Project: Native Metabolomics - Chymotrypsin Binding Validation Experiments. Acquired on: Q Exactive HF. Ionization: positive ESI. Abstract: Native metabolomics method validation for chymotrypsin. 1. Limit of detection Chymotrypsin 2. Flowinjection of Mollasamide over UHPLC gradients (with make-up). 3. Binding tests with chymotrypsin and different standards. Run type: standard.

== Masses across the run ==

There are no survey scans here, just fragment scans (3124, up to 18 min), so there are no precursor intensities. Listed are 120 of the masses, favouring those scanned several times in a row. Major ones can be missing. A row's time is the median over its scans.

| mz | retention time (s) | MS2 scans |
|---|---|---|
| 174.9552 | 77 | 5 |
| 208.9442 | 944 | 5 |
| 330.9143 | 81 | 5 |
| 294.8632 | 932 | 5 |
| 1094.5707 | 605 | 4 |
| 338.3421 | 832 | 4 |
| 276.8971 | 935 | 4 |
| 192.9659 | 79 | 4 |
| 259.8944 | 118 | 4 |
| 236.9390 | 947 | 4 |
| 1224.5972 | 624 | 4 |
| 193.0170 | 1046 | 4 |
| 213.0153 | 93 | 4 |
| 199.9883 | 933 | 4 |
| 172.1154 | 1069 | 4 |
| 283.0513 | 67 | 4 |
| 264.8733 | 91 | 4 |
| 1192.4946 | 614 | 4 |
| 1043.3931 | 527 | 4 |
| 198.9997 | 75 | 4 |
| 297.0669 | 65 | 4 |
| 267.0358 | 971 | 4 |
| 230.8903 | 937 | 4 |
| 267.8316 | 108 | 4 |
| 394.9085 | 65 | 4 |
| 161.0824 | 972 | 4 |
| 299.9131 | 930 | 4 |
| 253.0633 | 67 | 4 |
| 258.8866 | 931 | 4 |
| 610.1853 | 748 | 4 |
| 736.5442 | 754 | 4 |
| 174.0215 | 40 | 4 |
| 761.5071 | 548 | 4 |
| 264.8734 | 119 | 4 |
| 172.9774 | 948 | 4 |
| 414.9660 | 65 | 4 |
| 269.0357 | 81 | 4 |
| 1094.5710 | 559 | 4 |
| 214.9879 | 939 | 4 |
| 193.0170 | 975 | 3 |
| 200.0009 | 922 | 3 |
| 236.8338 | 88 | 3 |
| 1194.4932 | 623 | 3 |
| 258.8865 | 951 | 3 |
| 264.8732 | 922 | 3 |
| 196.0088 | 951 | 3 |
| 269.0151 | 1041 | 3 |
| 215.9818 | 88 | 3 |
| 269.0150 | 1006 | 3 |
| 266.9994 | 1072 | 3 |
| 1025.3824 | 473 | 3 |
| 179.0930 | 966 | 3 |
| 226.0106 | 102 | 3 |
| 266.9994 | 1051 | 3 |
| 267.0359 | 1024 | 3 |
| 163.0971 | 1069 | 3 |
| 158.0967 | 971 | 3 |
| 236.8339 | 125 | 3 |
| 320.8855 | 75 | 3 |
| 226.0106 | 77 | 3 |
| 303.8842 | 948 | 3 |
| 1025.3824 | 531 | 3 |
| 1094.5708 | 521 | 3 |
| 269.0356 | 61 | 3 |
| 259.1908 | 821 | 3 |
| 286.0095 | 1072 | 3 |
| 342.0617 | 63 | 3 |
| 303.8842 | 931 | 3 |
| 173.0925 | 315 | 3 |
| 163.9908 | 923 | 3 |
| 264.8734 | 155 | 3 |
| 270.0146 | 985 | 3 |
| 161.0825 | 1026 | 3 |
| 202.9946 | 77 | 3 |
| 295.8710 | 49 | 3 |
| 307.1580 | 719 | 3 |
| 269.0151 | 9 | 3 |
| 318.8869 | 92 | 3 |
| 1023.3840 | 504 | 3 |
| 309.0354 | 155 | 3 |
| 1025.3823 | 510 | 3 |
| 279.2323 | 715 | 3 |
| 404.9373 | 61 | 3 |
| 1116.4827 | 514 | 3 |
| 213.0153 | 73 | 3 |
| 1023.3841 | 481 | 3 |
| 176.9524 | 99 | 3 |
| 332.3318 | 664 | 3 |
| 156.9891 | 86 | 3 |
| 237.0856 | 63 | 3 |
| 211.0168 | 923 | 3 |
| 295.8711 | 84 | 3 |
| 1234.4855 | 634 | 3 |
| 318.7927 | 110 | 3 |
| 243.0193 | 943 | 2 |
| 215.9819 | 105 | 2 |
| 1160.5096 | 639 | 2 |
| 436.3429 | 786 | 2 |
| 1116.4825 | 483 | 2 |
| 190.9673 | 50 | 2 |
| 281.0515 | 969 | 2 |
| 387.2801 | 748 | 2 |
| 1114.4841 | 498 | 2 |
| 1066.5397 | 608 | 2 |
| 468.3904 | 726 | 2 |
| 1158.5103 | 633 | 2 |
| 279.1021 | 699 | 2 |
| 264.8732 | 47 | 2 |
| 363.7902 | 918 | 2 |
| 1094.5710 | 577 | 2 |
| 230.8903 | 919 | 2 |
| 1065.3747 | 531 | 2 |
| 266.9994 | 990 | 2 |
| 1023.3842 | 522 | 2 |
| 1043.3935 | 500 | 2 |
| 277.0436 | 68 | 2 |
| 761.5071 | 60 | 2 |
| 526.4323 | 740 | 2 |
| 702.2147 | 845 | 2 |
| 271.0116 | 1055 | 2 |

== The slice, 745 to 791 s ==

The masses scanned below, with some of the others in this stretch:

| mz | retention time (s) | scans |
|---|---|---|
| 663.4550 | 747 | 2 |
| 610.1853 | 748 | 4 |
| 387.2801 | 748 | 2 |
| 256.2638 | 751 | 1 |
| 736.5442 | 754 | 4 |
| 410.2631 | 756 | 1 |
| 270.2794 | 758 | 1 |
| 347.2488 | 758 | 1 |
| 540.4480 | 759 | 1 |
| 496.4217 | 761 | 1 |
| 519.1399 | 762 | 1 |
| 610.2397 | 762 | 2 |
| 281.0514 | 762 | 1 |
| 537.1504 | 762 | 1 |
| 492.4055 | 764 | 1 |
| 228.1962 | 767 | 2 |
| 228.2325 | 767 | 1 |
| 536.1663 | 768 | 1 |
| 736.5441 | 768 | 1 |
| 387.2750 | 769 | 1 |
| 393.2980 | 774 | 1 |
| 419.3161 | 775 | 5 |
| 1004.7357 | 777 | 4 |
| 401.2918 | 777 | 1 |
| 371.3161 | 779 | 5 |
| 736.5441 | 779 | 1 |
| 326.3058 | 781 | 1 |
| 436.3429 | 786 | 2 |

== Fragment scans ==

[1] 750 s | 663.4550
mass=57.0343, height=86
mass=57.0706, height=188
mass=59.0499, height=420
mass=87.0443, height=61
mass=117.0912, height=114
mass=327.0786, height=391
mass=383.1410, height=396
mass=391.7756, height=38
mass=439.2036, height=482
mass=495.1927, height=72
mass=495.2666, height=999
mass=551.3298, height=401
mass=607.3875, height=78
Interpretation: Fragments with one fitting formula: 117.0912 C6H13O2+, 87.0443 C4H7O2+, 57.0706 C4H9+. No confident formula. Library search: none.

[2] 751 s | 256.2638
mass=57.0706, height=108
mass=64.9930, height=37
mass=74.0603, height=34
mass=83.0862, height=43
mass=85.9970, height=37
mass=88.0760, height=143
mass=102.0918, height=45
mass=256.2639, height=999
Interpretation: [M+H]+ of C16H33NO; probably Palmitamide, CCCCCCCCCCCCCCCC(N)=O or a near isomer. Estimated probability 0.82.
Fragment ions: 57.0706 C4H9+ (loss of C12H25NO); 74.0603 C3H8NO+ (loss of C13H26); 83.0862 C6H11+ (loss of C10H23NO); 88.0760 C4H10NO+ (loss of C12H24); 102.0918 C5H12NO+ (loss of C11H22); 256.2639 C16H34NO+ (precursor)

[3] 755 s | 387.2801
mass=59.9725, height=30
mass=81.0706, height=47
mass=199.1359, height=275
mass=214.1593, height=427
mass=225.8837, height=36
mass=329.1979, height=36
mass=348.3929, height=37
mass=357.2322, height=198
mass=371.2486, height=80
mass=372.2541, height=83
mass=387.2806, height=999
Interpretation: Tentatively CC1=CC(C)(C)Nc2ccc(C(C)(C)c3ccc4c(c3)C(C)=CC(C)(C)N4)cc21 (C27H34N2, [M+H]+). Estimated probability 0.51.
Fragment ions: 81.0706 C6H9+; 199.1359 C14H17N+•; 214.1593 C15H20N+ (loss of C12H15N); 387.2806 C27H35N2+ (precursor)
Chance of each structure for C27H34N2 [M+H]+: CC1=CC(C)(C)Nc2ccc(C(C)(C)c3ccc4c(c3)C(C)=CC(C)(C)N4)cc21 (51%); CC(C)(c1ccc2c3c1CCCN3CCC2)c1ccc2c3c1CCCN3CCC2 (6%); CC1=CC(C)(C)Nc2cc(C(C)(C)c3ccc4c(c3)NC(C)(C)C=C4C)ccc21 (4%); other (39%)

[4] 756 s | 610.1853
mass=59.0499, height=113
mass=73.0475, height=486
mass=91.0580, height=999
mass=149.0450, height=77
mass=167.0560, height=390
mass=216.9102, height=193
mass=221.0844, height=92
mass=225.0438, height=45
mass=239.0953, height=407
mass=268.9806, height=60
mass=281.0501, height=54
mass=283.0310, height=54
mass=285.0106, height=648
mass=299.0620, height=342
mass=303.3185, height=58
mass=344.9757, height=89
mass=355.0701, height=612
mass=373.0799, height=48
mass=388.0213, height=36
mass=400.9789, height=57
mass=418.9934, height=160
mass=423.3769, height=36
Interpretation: Likely siloxane background ion. Estimated probability 0.95.

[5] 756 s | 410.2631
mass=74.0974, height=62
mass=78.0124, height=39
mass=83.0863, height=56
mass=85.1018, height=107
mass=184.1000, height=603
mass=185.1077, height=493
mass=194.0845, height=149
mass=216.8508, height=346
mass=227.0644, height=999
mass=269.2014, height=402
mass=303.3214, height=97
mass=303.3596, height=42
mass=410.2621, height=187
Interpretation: Ion formula probably C25H36N3S+. Estimated probability 0.69.
Fragment ions: 74.0974 C4H12N+; 83.0863 C6H11+; 85.1018 C6H13+; 184.1000 C12H12N2+•; 185.1077 C12H13N2+; 194.0845 C13H10N2+•; 227.0644 C13H11N2S+ (loss of C12H25N); 410.2621 C25H36N3S+ (precursor)

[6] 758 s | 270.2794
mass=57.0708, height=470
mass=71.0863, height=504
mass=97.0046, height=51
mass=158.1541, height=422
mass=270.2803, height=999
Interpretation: Likely formula C17H35NO ([M+H]+, ion C17H36NO+). Estimated probability 0.97.
Fragment ions: 57.0708 C4H9+; 71.0863 C5H11+ (loss of C12H25NO); 158.1541 C9H20NO+ (loss of C8H16); 270.2803 C17H36NO+ (precursor)
Chance of each structure for C17H35NO [M+H]+: N,N-bis(2-ethylhexyl)formamide, CCCCC(CC)CN(C=O)CC(CC)CCCC (28%); N,N-dioctylformamide, CCCCCCCCN(C=O)CCCCCCCC (6%); N-octylnonanamide, CCCCCCCCNC(=O)CCCCCCCC (4%); other (62%)

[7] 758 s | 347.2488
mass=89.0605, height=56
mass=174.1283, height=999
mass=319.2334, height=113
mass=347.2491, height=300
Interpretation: Composition C24H31N2+; not identified further. Estimated probability 0.94.
Fragment ions: 174.1283 C12H16N+ (loss of C12H15N); 347.2491 C24H31N2+ (precursor)

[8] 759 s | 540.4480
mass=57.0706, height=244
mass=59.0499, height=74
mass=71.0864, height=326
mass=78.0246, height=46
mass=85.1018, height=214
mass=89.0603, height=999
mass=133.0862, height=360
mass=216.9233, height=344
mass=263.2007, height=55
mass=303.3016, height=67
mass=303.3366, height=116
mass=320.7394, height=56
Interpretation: Tentatively CCCCCCCCCCCCCCOCCOCCOCCOCCOCCOCCOCCO or a related isomer (C28H58O8, [M+NH4]+). Estimated probability 0.52.
Fragment ions: 57.0706 C4H9+; 59.0499 C3H7O+; 71.0864 C5H11+; 85.1018 C6H13+
Chance of each structure for C28H58O8 [M+NH4]+: CCCCCCCCCCCCCCOCCOCCOCCOCCOCCOCCOCCO (29%); CCCCCCCCCCCCOCC(C)OCC(C)OCCOCCOCCOCCOCCO (17%); CCCCCCCCCCCCCOCC(C)OCCOCCOCCOCCOCCOCCO (10%); other (44%)

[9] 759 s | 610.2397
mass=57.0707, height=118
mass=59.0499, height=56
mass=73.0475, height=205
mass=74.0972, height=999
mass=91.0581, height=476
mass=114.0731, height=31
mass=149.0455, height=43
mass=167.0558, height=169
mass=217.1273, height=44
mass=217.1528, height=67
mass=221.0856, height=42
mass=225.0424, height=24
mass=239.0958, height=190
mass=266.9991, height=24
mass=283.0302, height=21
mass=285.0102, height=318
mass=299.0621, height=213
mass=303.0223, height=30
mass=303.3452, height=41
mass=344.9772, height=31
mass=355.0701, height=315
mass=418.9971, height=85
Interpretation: Likely siloxane background ion. Estimated probability 0.95.

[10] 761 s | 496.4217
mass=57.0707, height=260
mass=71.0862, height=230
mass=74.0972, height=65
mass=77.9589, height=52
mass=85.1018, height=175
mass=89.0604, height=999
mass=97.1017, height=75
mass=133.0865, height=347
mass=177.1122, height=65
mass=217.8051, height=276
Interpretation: Tentatively 3,6,9,12,15,18-Hexaoxadotriacontan-1-ol, CCCCCCCCCCCCCCOCCOCCOCCOCCOCCOCCO or a related isomer (C26H54O7, [M+NH4]+). Estimated probability 0.57. Class: Organooxygen compounds.
Fragment ions: 57.0707 C4H9+; 71.0862 C5H11+; 85.1018 C6H13+; 97.1017 C7H13+

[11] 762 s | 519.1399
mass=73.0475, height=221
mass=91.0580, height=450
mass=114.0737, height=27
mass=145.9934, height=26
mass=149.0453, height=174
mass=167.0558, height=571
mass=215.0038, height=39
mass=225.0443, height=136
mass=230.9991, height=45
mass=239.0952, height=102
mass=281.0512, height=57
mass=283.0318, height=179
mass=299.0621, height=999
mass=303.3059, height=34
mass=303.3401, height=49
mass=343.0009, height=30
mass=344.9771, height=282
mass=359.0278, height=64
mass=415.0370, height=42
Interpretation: Likely siloxane background ion. Estimated probability 0.95.

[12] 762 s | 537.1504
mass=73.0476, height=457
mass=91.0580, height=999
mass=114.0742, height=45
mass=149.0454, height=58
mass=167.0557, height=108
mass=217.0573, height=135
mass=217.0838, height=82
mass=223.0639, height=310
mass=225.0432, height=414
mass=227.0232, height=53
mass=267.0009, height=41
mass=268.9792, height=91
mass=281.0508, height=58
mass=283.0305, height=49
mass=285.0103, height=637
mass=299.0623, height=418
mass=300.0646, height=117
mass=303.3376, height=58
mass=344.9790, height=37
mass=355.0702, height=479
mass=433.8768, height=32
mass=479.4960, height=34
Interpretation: Likely siloxane background ion. Estimated probability 0.95.

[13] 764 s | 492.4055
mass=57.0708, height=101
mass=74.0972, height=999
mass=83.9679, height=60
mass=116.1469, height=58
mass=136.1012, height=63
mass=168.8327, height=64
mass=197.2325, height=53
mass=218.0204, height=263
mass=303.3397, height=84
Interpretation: Fragments with one fitting formula: 74.0972 C4H12N+. Formula candidates: C30H54NO4+ 0.27. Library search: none.

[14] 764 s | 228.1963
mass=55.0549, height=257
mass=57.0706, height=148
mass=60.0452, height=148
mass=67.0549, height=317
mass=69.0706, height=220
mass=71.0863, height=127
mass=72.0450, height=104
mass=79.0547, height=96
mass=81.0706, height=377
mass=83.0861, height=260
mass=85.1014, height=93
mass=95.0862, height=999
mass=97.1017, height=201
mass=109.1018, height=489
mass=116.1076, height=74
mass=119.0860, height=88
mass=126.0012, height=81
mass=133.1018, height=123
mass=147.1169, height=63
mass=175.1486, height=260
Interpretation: Composition C13H26NO2+; not identified further. Estimated probability 1.00.
Fragment ions: 55.0549 C4H7+ (loss of C9H19NO2); 57.0706 C4H9+ (loss of C9H17NO2); 60.0452 C2H6NO+ (loss of C11H20O); 67.0549 C5H7+ (loss of C8H19NO2); 69.0706 C5H9+ (loss of C8H17NO2); 71.0863 C5H11+ (loss of C8H15NO2); 72.0450 C3H6NO+ (loss of C10H20O); 79.0547 C6H7+; 81.0706 C6H9+ (loss of C7H17NO2); 83.0861 C6H11+ (loss of C7H15NO2); 85.1014 C6H13+ (loss of C7H13NO2); 95.0862 C7H11+ (loss of C6H15NO2); 97.1017 C7H13+ (loss of C6H13NO2); 109.1018 C8H13+ (loss of C5H13NO2); 116.1076 C6H14NO+ (loss of C7H12O); 119.0860 C9H11+; 133.1018 C10H13+; 147.1169 C11H15+; 175.1486 C13H19+ (loss of 2 H2O + NH3)

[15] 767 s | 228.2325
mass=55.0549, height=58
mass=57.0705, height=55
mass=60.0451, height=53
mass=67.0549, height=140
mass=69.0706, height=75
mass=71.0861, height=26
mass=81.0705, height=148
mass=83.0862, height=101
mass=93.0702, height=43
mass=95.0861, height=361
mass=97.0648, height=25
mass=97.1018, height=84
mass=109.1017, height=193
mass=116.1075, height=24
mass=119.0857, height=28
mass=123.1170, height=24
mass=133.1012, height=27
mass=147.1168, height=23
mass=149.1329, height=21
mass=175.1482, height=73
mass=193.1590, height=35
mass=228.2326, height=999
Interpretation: Likely formula C14H29NO ([M+H]+, ion C14H30NO+). Estimated probability 0.82.
Fragment ions: 55.0549 C4H7+ (loss of C10H23NO); 57.0705 C4H9+ (loss of C10H21NO); 60.0451 C2H6NO+ (loss of C12H24); 67.0549 C5H7+; 69.0706 C5H9+ (loss of C9H21NO); 71.0861 C5H11+ (loss of C9H19NO); 81.0705 C6H9+; 83.0862 C6H11+ (loss of C8H19NO); 93.0702 C7H9+; 95.0861 C7H11+; 97.0648 C6H9O+; 97.1018 C7H13+ (loss of C7H17NO); 109.1017 C8H13+; 116.1075 C6H14NO+ (loss of C8H16); 123.1170 C9H15+; 228.2326 C14H30NO+ (precursor)

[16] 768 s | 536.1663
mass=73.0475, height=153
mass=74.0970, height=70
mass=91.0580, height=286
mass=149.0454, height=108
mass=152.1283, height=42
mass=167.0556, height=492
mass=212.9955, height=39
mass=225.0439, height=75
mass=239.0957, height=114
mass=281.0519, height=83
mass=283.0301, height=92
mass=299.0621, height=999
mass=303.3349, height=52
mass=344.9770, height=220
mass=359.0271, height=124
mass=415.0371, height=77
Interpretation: Likely siloxane background ion. Estimated probability 0.95.

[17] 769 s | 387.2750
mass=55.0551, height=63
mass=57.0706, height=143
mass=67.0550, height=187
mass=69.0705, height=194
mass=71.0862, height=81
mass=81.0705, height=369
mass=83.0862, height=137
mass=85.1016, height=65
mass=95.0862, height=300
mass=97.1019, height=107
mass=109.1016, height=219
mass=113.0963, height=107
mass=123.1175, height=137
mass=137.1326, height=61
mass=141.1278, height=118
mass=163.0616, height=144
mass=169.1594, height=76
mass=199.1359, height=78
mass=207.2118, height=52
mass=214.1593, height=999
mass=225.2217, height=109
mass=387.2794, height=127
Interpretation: Neutral losses: C6H10O5 to 225.2217. Fragments with one fitting formula: 169.1594 C11H21O+, 141.1278 C9H17O+, 137.1326 C10H17+, 123.1175 C9H15+, 113.0963 C7H13O+, 109.1016 C8H13+, 97.1019 C7H13+, 95.0862 C7H11+, 85.1016 C6H13+, 83.0862 C6H11+, 81.0705 C6H9+, 71.0862 C5H11+, 69.0705 C5H9+, 57.0706 C4H9+. No confident formula. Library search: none.

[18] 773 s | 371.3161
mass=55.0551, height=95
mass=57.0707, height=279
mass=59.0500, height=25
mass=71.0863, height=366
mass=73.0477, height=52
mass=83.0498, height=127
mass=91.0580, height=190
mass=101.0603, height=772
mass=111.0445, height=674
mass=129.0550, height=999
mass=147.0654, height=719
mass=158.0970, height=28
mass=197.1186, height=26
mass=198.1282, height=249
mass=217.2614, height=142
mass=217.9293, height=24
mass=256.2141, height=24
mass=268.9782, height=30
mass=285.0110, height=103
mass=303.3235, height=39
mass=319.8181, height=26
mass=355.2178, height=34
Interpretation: Formula C22H42O4, ion [M+H]+. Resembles Di(2-ethylhexyl) adipate (CCCCC(CC)COC(=O)CCCCC(=O)OCC(CC)CCCC) but not peak for peak; possibly an isomer.
Fragment ions: 55.0551 C4H7+; 57.0707 C4H9+; 71.0863 C5H11+; 83.0498 C5H7O+; 101.0603 C5H9O2+; 111.0445 C6H7O2+; 129.0550 C6H9O3+; 147.0654 C6H11O4+

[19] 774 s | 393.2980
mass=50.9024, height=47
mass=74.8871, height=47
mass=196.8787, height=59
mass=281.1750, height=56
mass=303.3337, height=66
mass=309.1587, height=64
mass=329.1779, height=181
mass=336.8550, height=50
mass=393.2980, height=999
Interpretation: Composition C22H42NaO4+; not identified further. This ion alone may not settle the call.

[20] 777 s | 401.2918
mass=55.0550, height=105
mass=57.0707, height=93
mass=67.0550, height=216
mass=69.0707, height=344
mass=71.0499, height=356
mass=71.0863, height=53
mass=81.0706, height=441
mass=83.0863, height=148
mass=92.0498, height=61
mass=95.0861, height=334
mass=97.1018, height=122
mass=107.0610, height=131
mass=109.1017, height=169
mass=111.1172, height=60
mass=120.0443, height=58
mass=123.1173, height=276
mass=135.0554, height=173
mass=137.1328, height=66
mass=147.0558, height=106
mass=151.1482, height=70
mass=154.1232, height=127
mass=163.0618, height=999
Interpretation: Fragments with one fitting formula: 163.0618 C7H7N4O+, 154.1232 C9H16NO+, 137.1328 C10H17+, 135.0554 C7H7N2O+, 123.1173 C9H15+, 111.1172 C8H15+, 109.1017 C8H13+, 107.0610 C6H7N2+, 97.1018 C7H13+, 95.0861 C7H11+, 92.0498 C6H6N+, 83.0863 C6H11+, 81.0706 C6H9+, 71.0499 C4H7O+, 67.0550 C5H7+. Formula candidates: C23H37N4O2+ 0.40. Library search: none.

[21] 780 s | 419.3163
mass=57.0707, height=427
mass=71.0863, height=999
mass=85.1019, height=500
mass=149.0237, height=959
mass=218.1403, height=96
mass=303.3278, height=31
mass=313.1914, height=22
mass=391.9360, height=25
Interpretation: Formula candidates: C26H43O4+ 0.87. Top candidate: [M+H]+ of C26H42O4. Under C26H43O4+: fragments: 149.0237 C8H5O3+, 85.1019 C6H13+, 71.0863 C5H11+, 57.0707 C4H9+. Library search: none.

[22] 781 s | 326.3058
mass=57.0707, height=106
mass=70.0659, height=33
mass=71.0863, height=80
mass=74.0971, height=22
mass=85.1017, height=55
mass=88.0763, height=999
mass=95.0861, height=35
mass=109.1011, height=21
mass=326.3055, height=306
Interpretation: Composition C20H40NO2+; not identified further. Estimated probability 1.00.
Fragment ions: 57.0707 C4H9+; 71.0863 C5H11+; 85.1017 C6H13+; 88.0763 C4H10NO+; 326.3055 C20H40NO2+ (precursor)

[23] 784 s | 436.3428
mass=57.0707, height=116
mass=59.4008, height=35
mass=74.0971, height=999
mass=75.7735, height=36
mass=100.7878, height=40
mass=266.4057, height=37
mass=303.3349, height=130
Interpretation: Composition C26H46NO4+; not identified further. Estimated probability 0.92.
Fragment ions: 57.0707 C4H9+

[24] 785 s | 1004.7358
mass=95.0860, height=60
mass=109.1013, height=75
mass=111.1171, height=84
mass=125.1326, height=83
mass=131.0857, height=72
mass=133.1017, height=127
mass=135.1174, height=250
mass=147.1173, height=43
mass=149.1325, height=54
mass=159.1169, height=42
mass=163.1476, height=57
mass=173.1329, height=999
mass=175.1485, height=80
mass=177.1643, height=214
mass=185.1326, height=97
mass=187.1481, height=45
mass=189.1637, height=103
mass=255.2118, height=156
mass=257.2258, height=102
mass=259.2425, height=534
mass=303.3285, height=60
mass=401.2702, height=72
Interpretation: Ion formula probably C65H98NO7+. Estimated probability 0.54.
Fragment ions: 95.0860 C7H11+; 109.1013 C8H13+; 111.1171 C8H15+; 125.1326 C9H17+; 131.0857 C10H11+; 133.1017 C10H13+; 135.1174 C10H15+; 147.1173 C11H15+; 149.1325 C11H17+; 159.1169 C12H15+; 173.1329 C13H17+; 175.1485 C13H19+; 177.1643 C13H21+; 185.1326 C14H17+; 187.1481 C14H19+; 189.1637 C14H21+; 255.2118 C19H27+; 259.2425 C19H31+; 401.2702 C25H37O4+

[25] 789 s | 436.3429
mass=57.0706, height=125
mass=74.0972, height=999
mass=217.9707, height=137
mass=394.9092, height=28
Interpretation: Composition C26H46NO4+; not identified further. Estimated probability 0.92.
Fragment ions: 57.0706 C4H9+

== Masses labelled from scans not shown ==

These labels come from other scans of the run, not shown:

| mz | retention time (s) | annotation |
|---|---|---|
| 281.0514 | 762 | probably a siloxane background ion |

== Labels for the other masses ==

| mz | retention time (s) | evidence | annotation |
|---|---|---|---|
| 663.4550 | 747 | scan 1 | unassigned |
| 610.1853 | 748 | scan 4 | probably a siloxane background ion |
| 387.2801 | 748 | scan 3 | tentatively CC1=CC(C)(C)Nc2ccc(C(C)(C)c3ccc4c(c3)C(C)=CC(C)(C)N4)cc21, C27H34N2 [M+H]+, usually a lab contaminant |
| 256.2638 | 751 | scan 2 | likely Palmitamide or an isomer, C16H33NO [M+H]+, usually a lab contaminant |
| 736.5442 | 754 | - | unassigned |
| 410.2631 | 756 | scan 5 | tentatively C25H36N3S+ |
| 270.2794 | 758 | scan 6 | probably C17H35NO [M+H]+ |
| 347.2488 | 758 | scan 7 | C24H31N2+ |
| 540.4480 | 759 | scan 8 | tentatively CCCCCCCCCCCCCCOCCOCCOCCOCCOCCOCCOCCO or an isomer, C28H58O8 [M+NH4]+, usually a lab contaminant |
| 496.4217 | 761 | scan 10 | tentatively 3,6,9,12,15,18-Hexaoxadotriacontan-1-ol or an isomer, C26H54O7 [M+NH4]+, usually a lab contaminant |
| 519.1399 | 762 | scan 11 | probably a siloxane background ion |
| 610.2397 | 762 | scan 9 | probably a siloxane background ion |
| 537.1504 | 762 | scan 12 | probably a siloxane background ion |
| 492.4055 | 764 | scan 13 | unassigned |
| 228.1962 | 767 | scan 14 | C13H26NO2+ |
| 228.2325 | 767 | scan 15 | probably C14H29NO [M+H]+ |
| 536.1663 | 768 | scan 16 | probably a siloxane background ion |
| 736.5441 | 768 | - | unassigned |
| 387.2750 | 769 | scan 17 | unassigned |
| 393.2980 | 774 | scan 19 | probably C22H42NaO4+ |
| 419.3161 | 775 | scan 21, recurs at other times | unassigned (perhaps background, or a peak's tail) |
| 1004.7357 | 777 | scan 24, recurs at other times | tentatively C65H98NO7+ (perhaps background, or a peak's tail) |
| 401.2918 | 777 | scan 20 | unassigned |
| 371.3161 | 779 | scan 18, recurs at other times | tentatively Di(2-ethylhexyl) adipate or an isomer, C22H42O4 [M+H]+, usually a lab contaminant (perhaps background, or a peak's tail) |
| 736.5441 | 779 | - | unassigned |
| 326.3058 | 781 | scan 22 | C20H40NO2+ |
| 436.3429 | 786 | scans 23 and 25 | C26H46NO4+ |